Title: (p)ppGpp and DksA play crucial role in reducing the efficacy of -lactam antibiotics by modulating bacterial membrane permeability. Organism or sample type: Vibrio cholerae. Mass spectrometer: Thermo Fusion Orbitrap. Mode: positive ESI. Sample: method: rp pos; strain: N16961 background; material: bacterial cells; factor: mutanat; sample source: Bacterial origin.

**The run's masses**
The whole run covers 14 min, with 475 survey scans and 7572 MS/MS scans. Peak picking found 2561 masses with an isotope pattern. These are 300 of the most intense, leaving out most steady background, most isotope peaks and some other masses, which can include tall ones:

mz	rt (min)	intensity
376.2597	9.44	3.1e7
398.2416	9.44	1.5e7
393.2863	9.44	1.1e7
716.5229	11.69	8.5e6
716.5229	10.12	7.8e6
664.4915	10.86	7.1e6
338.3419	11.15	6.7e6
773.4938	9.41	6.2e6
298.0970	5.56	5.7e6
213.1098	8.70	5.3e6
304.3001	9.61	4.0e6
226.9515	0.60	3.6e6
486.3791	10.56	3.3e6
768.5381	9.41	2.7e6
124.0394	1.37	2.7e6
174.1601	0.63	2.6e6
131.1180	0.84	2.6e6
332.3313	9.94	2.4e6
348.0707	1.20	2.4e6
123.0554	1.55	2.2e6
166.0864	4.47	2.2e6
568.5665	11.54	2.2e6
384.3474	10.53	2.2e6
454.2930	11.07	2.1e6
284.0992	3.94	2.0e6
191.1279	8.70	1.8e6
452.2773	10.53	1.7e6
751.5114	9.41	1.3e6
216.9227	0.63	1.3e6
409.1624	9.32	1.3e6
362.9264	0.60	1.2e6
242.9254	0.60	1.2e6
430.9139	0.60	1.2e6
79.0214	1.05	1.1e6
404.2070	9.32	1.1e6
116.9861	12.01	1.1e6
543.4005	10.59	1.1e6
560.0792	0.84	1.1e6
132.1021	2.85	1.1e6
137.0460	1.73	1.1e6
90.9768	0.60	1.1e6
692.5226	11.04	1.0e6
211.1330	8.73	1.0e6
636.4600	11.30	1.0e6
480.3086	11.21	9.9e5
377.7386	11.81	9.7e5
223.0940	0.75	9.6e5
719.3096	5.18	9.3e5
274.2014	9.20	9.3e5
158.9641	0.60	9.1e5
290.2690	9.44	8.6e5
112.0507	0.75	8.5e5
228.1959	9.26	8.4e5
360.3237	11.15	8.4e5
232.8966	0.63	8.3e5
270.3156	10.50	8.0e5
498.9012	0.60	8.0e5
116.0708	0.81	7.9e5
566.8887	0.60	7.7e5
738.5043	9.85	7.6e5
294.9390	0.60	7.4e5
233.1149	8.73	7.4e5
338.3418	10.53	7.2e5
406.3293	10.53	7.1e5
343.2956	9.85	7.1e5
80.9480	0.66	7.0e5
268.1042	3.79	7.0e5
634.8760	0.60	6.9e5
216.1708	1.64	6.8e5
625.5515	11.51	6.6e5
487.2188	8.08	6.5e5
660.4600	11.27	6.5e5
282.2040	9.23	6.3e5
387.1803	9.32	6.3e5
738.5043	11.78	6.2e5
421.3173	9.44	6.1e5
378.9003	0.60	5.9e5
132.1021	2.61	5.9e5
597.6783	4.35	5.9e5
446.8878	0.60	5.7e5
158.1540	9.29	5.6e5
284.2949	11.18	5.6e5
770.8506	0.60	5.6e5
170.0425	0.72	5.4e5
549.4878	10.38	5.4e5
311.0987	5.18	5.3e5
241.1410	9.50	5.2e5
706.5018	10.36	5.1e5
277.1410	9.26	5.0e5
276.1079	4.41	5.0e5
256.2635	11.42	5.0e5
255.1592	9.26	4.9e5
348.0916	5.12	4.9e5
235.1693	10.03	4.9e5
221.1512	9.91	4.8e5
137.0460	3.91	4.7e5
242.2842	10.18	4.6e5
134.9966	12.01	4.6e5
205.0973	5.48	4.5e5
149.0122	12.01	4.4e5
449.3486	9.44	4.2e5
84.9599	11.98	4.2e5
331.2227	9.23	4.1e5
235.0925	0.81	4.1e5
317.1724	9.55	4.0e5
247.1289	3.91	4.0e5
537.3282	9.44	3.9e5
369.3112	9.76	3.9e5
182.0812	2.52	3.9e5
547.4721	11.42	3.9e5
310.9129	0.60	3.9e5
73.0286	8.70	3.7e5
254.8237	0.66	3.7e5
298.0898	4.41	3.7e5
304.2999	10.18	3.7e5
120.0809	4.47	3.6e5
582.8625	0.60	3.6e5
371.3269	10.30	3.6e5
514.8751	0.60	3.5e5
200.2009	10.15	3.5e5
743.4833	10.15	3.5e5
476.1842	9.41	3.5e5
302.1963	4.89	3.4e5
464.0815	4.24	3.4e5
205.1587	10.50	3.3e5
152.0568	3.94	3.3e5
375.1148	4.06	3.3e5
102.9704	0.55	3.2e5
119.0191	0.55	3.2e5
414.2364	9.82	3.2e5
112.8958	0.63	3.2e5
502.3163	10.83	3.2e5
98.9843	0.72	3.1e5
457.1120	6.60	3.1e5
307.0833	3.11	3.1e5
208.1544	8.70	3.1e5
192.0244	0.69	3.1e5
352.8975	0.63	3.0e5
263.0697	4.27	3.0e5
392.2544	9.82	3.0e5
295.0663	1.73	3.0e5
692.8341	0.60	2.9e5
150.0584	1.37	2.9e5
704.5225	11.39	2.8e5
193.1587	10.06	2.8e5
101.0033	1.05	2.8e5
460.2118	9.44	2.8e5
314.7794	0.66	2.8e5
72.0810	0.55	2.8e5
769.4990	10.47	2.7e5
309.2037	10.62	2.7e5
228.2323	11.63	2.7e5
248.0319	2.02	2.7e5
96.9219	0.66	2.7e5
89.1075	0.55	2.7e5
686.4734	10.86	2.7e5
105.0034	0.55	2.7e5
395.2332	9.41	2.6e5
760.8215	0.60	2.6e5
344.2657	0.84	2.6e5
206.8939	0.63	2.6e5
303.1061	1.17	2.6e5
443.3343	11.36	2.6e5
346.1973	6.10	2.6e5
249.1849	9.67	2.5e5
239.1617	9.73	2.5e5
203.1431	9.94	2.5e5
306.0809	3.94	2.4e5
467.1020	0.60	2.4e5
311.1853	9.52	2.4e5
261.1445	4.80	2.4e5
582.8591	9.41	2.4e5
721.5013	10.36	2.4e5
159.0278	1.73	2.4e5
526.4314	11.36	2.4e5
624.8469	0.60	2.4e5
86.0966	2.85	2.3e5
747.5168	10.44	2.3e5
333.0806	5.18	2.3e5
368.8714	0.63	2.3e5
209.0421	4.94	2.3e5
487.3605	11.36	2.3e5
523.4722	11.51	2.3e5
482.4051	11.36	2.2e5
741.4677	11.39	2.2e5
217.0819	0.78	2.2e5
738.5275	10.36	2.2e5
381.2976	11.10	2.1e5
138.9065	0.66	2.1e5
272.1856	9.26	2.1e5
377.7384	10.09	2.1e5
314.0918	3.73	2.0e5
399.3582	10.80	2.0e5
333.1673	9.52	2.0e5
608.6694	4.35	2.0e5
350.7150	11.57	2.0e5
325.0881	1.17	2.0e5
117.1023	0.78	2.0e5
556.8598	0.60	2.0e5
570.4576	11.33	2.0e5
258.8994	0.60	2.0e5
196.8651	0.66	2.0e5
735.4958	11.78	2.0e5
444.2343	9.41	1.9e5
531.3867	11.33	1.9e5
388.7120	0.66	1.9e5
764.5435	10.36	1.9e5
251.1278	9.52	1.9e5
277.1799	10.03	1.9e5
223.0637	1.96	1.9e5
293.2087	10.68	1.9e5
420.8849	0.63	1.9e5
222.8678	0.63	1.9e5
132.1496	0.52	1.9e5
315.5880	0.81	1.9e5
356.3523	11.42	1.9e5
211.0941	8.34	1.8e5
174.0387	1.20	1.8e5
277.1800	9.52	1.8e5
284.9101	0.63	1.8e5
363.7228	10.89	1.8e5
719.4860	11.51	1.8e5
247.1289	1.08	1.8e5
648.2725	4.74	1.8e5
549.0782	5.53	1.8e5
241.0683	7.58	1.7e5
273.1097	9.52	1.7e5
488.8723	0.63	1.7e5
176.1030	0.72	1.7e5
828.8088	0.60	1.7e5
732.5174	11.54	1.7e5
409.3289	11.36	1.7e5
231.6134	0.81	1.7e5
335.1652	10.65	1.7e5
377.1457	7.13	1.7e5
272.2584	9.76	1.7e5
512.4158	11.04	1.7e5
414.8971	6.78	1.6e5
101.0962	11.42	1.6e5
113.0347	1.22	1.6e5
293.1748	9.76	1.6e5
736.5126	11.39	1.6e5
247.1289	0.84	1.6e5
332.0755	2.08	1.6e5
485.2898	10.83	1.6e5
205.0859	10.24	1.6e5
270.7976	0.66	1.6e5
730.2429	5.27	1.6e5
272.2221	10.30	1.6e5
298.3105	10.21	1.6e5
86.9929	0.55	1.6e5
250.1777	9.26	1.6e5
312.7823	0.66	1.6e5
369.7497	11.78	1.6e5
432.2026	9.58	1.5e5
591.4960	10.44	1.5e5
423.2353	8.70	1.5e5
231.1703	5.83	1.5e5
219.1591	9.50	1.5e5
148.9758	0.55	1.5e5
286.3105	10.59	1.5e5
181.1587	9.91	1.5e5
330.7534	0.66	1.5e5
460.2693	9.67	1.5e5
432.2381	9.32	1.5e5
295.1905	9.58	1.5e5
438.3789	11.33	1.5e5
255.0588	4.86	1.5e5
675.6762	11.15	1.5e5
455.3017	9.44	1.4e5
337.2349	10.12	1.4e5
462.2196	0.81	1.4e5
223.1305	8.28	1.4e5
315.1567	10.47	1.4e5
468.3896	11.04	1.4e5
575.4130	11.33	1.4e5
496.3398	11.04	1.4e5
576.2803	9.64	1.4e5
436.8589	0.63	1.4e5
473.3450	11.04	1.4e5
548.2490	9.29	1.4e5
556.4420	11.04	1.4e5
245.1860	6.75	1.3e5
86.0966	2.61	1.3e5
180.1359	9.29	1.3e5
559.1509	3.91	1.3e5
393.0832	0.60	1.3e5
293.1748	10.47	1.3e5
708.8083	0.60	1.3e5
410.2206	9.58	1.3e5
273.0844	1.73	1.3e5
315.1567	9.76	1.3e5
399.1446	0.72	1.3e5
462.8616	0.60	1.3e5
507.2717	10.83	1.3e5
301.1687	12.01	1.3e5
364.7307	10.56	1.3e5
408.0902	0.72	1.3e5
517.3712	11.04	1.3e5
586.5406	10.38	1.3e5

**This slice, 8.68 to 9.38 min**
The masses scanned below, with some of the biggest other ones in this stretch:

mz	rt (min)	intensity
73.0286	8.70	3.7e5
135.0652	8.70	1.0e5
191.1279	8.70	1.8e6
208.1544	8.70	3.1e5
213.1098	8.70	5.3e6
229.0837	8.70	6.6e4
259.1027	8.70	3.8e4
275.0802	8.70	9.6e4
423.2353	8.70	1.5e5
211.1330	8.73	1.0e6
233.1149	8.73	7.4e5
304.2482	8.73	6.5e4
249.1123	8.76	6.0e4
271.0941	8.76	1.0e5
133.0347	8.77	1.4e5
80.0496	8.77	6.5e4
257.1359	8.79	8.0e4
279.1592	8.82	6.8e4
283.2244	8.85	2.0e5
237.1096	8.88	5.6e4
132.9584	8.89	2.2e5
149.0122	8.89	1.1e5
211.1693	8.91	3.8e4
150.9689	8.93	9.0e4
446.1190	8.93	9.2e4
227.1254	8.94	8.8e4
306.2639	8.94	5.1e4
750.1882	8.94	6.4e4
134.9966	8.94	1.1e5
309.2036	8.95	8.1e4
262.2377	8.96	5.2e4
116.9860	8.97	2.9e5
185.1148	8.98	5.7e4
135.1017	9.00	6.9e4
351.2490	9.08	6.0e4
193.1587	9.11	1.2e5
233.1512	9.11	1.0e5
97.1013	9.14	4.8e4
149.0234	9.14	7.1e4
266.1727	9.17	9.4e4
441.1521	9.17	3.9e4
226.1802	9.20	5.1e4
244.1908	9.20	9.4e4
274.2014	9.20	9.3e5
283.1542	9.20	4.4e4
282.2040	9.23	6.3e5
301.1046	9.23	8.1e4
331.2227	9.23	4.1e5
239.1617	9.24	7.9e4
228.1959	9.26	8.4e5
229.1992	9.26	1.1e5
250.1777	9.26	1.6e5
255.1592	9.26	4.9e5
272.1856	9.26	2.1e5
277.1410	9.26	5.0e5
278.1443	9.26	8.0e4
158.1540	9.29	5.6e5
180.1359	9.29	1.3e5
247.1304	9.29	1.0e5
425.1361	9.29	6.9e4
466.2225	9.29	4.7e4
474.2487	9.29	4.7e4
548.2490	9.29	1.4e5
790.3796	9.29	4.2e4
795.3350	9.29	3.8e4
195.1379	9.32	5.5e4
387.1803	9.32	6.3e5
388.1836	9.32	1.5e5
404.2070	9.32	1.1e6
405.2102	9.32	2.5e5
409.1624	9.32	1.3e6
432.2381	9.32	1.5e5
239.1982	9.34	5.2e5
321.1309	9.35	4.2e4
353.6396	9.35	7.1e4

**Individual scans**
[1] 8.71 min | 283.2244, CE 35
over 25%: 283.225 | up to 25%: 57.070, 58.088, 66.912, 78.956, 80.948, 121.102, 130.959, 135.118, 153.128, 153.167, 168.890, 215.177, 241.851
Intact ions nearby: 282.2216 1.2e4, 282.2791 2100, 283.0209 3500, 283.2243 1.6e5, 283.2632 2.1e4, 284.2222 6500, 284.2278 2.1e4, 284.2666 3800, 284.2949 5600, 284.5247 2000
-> Composition C15H32NaO3+; not identified further. This ion alone may not settle the call.

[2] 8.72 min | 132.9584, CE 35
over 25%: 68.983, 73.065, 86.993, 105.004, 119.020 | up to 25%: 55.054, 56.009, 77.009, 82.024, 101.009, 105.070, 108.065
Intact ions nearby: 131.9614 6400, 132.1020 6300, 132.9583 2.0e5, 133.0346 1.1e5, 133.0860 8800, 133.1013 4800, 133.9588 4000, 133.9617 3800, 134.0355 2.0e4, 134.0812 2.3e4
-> Formula: undetermined. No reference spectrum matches.

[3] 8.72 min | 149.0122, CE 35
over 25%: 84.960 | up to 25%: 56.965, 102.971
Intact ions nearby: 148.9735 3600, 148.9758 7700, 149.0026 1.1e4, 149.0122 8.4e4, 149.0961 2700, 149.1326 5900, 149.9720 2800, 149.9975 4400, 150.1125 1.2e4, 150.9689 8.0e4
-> Probably not a sample metabolite as such: calcium adduct ion, CaC3H9O4+.

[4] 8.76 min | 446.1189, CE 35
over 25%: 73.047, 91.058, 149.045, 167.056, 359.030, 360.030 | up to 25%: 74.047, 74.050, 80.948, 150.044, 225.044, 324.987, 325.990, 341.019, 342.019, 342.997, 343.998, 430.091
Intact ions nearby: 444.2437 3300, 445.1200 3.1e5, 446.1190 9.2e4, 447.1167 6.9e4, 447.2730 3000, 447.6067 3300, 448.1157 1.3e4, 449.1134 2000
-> Reads as siloxane background ion.

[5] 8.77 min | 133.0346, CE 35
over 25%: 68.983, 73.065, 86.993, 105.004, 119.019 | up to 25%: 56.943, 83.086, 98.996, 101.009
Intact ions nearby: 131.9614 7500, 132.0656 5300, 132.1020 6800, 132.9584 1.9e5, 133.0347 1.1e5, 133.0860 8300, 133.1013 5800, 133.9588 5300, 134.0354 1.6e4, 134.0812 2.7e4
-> Probably not a sample metabolite as such: magnesium adduct ion, MgC3H9O4+. The spectrum may be mixed.

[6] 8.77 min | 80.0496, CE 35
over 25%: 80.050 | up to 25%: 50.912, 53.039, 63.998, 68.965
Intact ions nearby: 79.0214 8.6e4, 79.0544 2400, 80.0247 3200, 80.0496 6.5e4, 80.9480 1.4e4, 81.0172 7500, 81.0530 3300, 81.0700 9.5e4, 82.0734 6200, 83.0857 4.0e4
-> Best ion formula, uncertain: C5H6N+.

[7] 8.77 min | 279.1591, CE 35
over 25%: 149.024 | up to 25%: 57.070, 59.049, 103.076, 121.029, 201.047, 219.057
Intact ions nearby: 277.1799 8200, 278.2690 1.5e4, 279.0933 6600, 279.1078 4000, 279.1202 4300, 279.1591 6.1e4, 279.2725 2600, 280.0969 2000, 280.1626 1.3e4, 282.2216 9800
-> [M+H]+ of C16H22O4; probably Dibutyl phthalate, CCCCOC(=O)c1ccccc1C(=O)OCCCC or a near isomer. Likely class: Benzene and substituted derivatives.
Peak formulas, by exact mass:
- 57.070: C4H9+
- 121.029: C7H5O2+
- 149.024: C8H5O3+

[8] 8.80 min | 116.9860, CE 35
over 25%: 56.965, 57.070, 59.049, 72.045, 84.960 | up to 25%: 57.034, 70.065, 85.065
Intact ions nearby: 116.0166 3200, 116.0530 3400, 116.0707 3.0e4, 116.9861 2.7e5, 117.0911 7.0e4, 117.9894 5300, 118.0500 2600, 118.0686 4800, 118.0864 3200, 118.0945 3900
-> Reads as inorganic or metal-containing ion. This scan alone may not settle the call.

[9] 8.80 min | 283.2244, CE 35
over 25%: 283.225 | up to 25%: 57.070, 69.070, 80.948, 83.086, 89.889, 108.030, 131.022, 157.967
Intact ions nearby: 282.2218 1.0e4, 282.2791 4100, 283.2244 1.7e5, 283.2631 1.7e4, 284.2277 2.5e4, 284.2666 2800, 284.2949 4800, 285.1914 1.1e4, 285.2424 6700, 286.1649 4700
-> Composition C15H32NaO3+; not identified further. This ion alone may not settle the call.

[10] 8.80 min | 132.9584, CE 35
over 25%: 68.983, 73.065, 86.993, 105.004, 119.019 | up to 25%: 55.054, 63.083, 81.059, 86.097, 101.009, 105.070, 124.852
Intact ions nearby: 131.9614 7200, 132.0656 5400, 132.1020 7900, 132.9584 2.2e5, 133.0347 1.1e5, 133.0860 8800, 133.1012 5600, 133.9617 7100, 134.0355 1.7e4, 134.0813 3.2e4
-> Formula: undetermined. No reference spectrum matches.

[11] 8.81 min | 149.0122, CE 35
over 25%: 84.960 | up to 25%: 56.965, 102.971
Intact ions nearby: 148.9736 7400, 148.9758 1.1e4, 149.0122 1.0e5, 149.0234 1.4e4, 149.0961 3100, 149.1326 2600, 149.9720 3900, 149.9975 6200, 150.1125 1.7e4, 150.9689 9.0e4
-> Probably not a sample metabolite as such: calcium adduct ion, CaC3H9O4+.

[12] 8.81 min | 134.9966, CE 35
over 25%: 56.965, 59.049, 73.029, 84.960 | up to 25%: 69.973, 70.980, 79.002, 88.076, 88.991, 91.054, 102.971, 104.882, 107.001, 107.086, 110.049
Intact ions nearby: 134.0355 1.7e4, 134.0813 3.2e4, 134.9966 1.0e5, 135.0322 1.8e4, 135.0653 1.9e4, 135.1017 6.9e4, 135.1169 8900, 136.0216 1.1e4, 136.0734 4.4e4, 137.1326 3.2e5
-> Reads as metal adduct ion. The spectrum may be mixed.

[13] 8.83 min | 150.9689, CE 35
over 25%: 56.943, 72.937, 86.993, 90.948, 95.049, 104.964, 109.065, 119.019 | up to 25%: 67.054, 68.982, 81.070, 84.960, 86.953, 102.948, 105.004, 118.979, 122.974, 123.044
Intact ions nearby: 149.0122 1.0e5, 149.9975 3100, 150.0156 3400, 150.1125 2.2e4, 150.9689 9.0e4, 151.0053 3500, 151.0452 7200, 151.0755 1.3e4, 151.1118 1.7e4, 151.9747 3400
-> Reads as inorganic or metal-containing ion.

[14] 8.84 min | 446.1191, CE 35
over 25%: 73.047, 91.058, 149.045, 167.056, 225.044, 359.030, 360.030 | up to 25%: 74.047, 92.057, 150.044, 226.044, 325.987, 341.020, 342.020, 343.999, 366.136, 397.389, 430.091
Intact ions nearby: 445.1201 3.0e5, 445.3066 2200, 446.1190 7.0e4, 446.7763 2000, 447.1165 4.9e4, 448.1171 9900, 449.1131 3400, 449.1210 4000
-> Reads as siloxane background ion.

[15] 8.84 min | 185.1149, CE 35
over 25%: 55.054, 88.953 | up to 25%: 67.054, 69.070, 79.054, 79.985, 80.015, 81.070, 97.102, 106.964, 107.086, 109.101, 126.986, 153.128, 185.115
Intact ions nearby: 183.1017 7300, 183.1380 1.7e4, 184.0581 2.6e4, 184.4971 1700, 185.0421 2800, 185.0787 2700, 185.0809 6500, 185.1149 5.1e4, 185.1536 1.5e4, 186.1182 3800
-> Best ion formula, uncertain: C8H18NaO3+.

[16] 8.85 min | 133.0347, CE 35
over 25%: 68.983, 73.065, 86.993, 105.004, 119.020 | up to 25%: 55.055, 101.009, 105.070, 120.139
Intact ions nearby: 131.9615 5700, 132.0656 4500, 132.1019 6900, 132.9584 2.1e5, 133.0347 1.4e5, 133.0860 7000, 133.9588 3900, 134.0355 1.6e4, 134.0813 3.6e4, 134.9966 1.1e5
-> Probably not a sample metabolite as such: magnesium adduct ion, MgC3H9O4+. The spectrum may be mixed.

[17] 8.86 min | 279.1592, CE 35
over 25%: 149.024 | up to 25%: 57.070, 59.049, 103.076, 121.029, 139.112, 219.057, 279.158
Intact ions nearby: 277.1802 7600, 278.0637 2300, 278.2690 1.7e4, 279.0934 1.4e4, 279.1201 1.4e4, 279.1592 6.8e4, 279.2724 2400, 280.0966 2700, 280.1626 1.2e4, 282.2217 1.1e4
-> [M+H]+ of C16H22O4; probably Dibutyl phthalate, CCCCOC(=O)c1ccccc1C(=O)OCCCC or a near isomer. Likely class: Benzene and substituted derivatives.
Peak formulas, by exact mass:
- 57.070: C4H9+
- 121.029: C7H5O2+
- 149.024: C8H5O3+
- 279.158: C16H23O4+ precursor

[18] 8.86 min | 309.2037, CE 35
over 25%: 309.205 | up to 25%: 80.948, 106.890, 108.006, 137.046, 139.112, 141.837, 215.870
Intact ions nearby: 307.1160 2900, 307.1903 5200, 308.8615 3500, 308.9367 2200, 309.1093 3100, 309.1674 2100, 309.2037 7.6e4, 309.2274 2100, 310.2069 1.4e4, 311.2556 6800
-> Composition C16H30NaO4+; not identified further. This ion alone may not settle the call.

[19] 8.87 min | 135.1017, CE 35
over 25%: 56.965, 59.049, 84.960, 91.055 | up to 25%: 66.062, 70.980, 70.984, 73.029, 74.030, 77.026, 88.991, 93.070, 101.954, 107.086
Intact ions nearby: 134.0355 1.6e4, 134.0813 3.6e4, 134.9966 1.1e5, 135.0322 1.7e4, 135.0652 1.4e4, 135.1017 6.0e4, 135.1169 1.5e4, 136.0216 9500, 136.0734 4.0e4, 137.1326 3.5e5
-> Best ion formula, uncertain: C6H15O3+. Some main peaks are unassigned, so the spectrum may be mixed. The spectrum may be mixed.

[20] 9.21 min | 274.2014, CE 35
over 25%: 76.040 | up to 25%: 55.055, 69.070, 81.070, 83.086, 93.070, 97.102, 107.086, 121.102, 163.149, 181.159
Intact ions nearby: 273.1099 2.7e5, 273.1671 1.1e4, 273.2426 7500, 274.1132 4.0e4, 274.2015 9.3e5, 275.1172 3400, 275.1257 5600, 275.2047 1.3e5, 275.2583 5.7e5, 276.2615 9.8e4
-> Likely formula C14H27NO4 ([M+H]+, ion C14H28NO4+). Likely class: Carboxylic acids and derivatives.
Peak formulas, by exact mass:
- 55.055: C4H7+
- 76.040: C2H6NO2+
- 83.086: C6H11+
- 163.149: C12H19+

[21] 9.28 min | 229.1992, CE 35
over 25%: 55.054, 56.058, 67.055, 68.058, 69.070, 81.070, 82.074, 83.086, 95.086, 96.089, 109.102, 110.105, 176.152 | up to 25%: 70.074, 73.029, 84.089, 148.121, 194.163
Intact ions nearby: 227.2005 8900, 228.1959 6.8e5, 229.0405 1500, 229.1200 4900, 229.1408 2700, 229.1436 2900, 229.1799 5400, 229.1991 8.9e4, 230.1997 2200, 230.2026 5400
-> Composition C13H26NO2+; not identified further. What was isolated is the M+1 isotope of that ion.

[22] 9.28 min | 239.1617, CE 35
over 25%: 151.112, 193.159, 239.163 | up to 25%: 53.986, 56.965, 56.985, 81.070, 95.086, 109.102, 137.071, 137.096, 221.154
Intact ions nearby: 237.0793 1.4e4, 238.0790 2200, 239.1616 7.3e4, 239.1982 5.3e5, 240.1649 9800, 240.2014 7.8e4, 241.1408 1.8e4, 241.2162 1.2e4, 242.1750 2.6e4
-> Formula: undetermined. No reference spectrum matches. The spectrum may be mixed.

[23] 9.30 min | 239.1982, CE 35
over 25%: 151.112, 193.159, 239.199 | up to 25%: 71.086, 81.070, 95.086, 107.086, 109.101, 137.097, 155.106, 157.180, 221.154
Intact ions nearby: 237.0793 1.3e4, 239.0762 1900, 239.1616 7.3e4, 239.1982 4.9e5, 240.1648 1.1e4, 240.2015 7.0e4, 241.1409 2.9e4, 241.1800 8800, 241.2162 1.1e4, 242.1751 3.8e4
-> Fragments with one fitting formula: 71.086 C5H11+. Formula: undetermined. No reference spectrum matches.

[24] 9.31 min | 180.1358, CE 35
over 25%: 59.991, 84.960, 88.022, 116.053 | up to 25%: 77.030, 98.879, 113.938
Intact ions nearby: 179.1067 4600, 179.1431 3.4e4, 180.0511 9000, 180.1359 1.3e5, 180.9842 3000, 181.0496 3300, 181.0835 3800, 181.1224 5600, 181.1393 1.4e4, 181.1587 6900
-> Composition C9H19NNaO+; not identified further. This ion alone may not settle the call. Some main peaks are unassigned, so the spectrum may be mixed.

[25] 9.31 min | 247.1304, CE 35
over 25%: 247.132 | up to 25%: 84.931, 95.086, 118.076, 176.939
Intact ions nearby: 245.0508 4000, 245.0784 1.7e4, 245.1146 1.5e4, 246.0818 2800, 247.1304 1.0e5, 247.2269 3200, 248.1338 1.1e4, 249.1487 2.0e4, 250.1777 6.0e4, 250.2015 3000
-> Best ion formula, uncertain: C13H20NaO3+.
Chance of each structure for C13H20O3 [M+Na]+:
- Furfuryl octanoate, CCCCCCCC(=O)OCc1ccco1: 0.26
- none of these: 0.74
Peak formulas, by exact mass:
- 95.086: C7H11+
- 247.132: C13H20NaO3+ precursor

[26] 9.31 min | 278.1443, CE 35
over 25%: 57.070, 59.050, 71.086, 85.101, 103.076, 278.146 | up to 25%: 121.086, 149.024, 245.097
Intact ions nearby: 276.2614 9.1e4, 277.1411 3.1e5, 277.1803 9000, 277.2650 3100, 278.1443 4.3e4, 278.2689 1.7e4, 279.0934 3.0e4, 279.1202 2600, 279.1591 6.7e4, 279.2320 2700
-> Fragments with one fitting formula: 121.086 C5H13O3+, 103.076 C5H11O2+, 85.101 C6H13+, 71.086 C5H11+, 59.050 C3H7O+, 57.070 C4H9+. Formula: undetermined. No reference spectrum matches.

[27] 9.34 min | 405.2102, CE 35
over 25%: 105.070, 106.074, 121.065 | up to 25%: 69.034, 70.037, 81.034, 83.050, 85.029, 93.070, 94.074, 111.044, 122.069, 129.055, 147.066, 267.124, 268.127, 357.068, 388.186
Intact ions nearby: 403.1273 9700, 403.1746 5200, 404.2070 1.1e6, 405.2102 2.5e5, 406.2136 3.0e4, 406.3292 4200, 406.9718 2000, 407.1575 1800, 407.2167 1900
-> Likely formula C22H26O6 ([M+NH4]+, ion C22H30NO6+). What was isolated is the M+1 isotope of that ion.

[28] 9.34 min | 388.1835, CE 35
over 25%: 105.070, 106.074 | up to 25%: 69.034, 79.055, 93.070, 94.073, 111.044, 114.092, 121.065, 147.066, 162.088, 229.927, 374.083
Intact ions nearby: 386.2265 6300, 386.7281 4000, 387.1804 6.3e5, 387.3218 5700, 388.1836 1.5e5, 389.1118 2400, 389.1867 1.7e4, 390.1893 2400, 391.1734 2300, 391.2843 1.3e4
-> Likely formula C22H26O6 ([M+H]+, ion C22H27O6+). What was isolated is the M+1 isotope of that ion.

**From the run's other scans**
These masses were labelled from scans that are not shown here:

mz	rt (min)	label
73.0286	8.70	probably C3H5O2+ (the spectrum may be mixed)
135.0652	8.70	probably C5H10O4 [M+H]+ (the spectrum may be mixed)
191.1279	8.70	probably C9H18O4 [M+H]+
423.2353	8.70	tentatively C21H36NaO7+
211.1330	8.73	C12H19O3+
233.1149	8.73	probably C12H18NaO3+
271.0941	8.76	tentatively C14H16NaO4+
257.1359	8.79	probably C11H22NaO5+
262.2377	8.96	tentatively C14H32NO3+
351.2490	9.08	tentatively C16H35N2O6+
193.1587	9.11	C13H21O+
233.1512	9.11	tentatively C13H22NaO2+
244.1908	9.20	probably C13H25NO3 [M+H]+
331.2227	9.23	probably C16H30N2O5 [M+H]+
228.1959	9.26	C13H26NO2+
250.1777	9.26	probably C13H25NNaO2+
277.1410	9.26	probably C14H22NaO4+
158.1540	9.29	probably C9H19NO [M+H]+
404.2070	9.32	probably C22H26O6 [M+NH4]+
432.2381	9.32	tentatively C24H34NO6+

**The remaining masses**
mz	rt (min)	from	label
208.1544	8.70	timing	probably [M+NH4]+ of the molecule that gives 191.1279 (C9H18O4)
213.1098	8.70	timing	probably [M+Na]+ of the molecule that gives 191.1279 (C9H18O4)
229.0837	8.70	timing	probably [M+K]+ of the molecule that gives 191.1279 (C9H18O4)
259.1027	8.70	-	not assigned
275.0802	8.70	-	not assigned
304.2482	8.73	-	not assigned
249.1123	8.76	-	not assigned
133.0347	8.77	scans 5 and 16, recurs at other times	probably a magnesium adduct ion (perhaps background, or a peak's tail)
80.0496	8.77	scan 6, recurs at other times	tentatively C5H6N+ (perhaps background, or a peak's tail)
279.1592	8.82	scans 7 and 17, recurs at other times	likely Dibutyl phthalate or an isomer, C16H22O4 [M+H]+, usually a lab contaminant (perhaps background, or a peak's tail)
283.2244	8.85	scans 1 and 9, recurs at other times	probably C15H32NaO3+ (perhaps background, or a peak's tail)
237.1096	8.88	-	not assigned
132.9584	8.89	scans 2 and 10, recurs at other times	not assigned (perhaps background, or a peak's tail)
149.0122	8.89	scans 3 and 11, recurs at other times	probably a calcium adduct ion (perhaps background, or a peak's tail)
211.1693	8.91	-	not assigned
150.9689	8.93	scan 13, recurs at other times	probably an inorganic or metal-containing ion (perhaps background, or a peak's tail)
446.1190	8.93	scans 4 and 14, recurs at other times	probably a siloxane background ion (perhaps background, or a peak's tail)
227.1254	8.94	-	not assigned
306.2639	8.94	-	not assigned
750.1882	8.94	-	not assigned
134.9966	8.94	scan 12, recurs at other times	probably a metal adduct ion (perhaps background, or a peak's tail)
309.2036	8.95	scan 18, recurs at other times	probably C16H30NaO4+ (perhaps background, or a peak's tail)
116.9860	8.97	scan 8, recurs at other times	probably an inorganic or metal-containing ion (perhaps background, or a peak's tail)
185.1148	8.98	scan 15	tentatively C8H18NaO3+
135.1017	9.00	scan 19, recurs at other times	tentatively C6H15O3+ (the spectrum may be mixed) (perhaps background, or a peak's tail)
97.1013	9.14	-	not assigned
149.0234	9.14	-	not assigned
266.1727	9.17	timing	probably [M+Na]+ of the molecule that gives 244.1908 (C13H25NO3)
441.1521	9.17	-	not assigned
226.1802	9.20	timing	probably [M+H-H2O]+ of the molecule that gives 244.1908 (C13H25NO3)
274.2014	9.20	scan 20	probably C14H27NO4 [M+H]+
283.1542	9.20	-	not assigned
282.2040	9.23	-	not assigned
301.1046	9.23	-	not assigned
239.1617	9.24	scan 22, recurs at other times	not assigned (perhaps background, or a peak's tail)
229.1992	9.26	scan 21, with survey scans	probably an isotope peak of 228.1959
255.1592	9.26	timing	probably [M+H]+ of the molecule that gives 277.1410 (C14H22O4)
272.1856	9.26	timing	probably [M+NH4]+ of the molecule that gives 277.1410 (C14H22O4)
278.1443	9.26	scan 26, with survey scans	probably an isotope peak of 277.1410
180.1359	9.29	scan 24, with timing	probably [M+Na]+ of the molecule that gives 158.1540 (C9H19NO)
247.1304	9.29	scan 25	tentatively C13H20NaO3+
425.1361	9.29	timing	probably [M+K]+ of the molecule that gives 404.2070 (C22H26O6)
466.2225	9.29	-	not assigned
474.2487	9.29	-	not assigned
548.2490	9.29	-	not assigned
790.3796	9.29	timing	probably [2M+NH4]+ of the molecule that gives 404.2070 (C22H26O6)
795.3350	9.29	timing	probably [2M+Na]+ of the molecule that gives 404.2070 (C22H26O6)
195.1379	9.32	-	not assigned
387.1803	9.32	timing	probably [M+H]+ of the molecule that gives 404.2070 (C22H26O6)
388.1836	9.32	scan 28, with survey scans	probably an isotope peak of 387.1803
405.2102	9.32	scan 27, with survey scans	probably an isotope peak of 404.2070
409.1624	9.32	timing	probably [M+Na]+ of the molecule that gives 404.2070 (C22H26O6)
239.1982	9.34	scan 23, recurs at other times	not assigned (perhaps background, or a peak's tail)
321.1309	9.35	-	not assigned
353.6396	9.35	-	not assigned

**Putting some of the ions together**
- At 8.70 min, 4 masses probably come from one molecule, C9H18O4: 191.1279 [M+H]+, 213.1098 [M+Na]+, 208.1544 [M+NH4]+ and 229.0837 [M+K]+.
- At 9.20 min, 3 masses probably come from one molecule, C13H25NO3: 244.1908 [M+H]+, 266.1727 [M+Na]+ and 226.1802 [M+H-H2O]+.
- At 9.26 min, 3 masses probably come from one molecule, C14H22O4: 277.1410 [M+Na]+, 255.1592 [M+H]+ and 272.1856 [M+NH4]+.
- At 9.29 min, 2 masses probably come from one molecule, C9H19NO: 158.1540 [M+H]+ and 180.1359 [M+Na]+.
- At 9.32 min, 6 masses probably come from one molecule, C22H26O6: 404.2070 [M+NH4]+, 387.1803 [M+H]+, 409.1624 [M+Na]+, 425.1361 [M+K]+, 795.3350 [2M+Na]+ and 790.3796 [2M+NH4]+.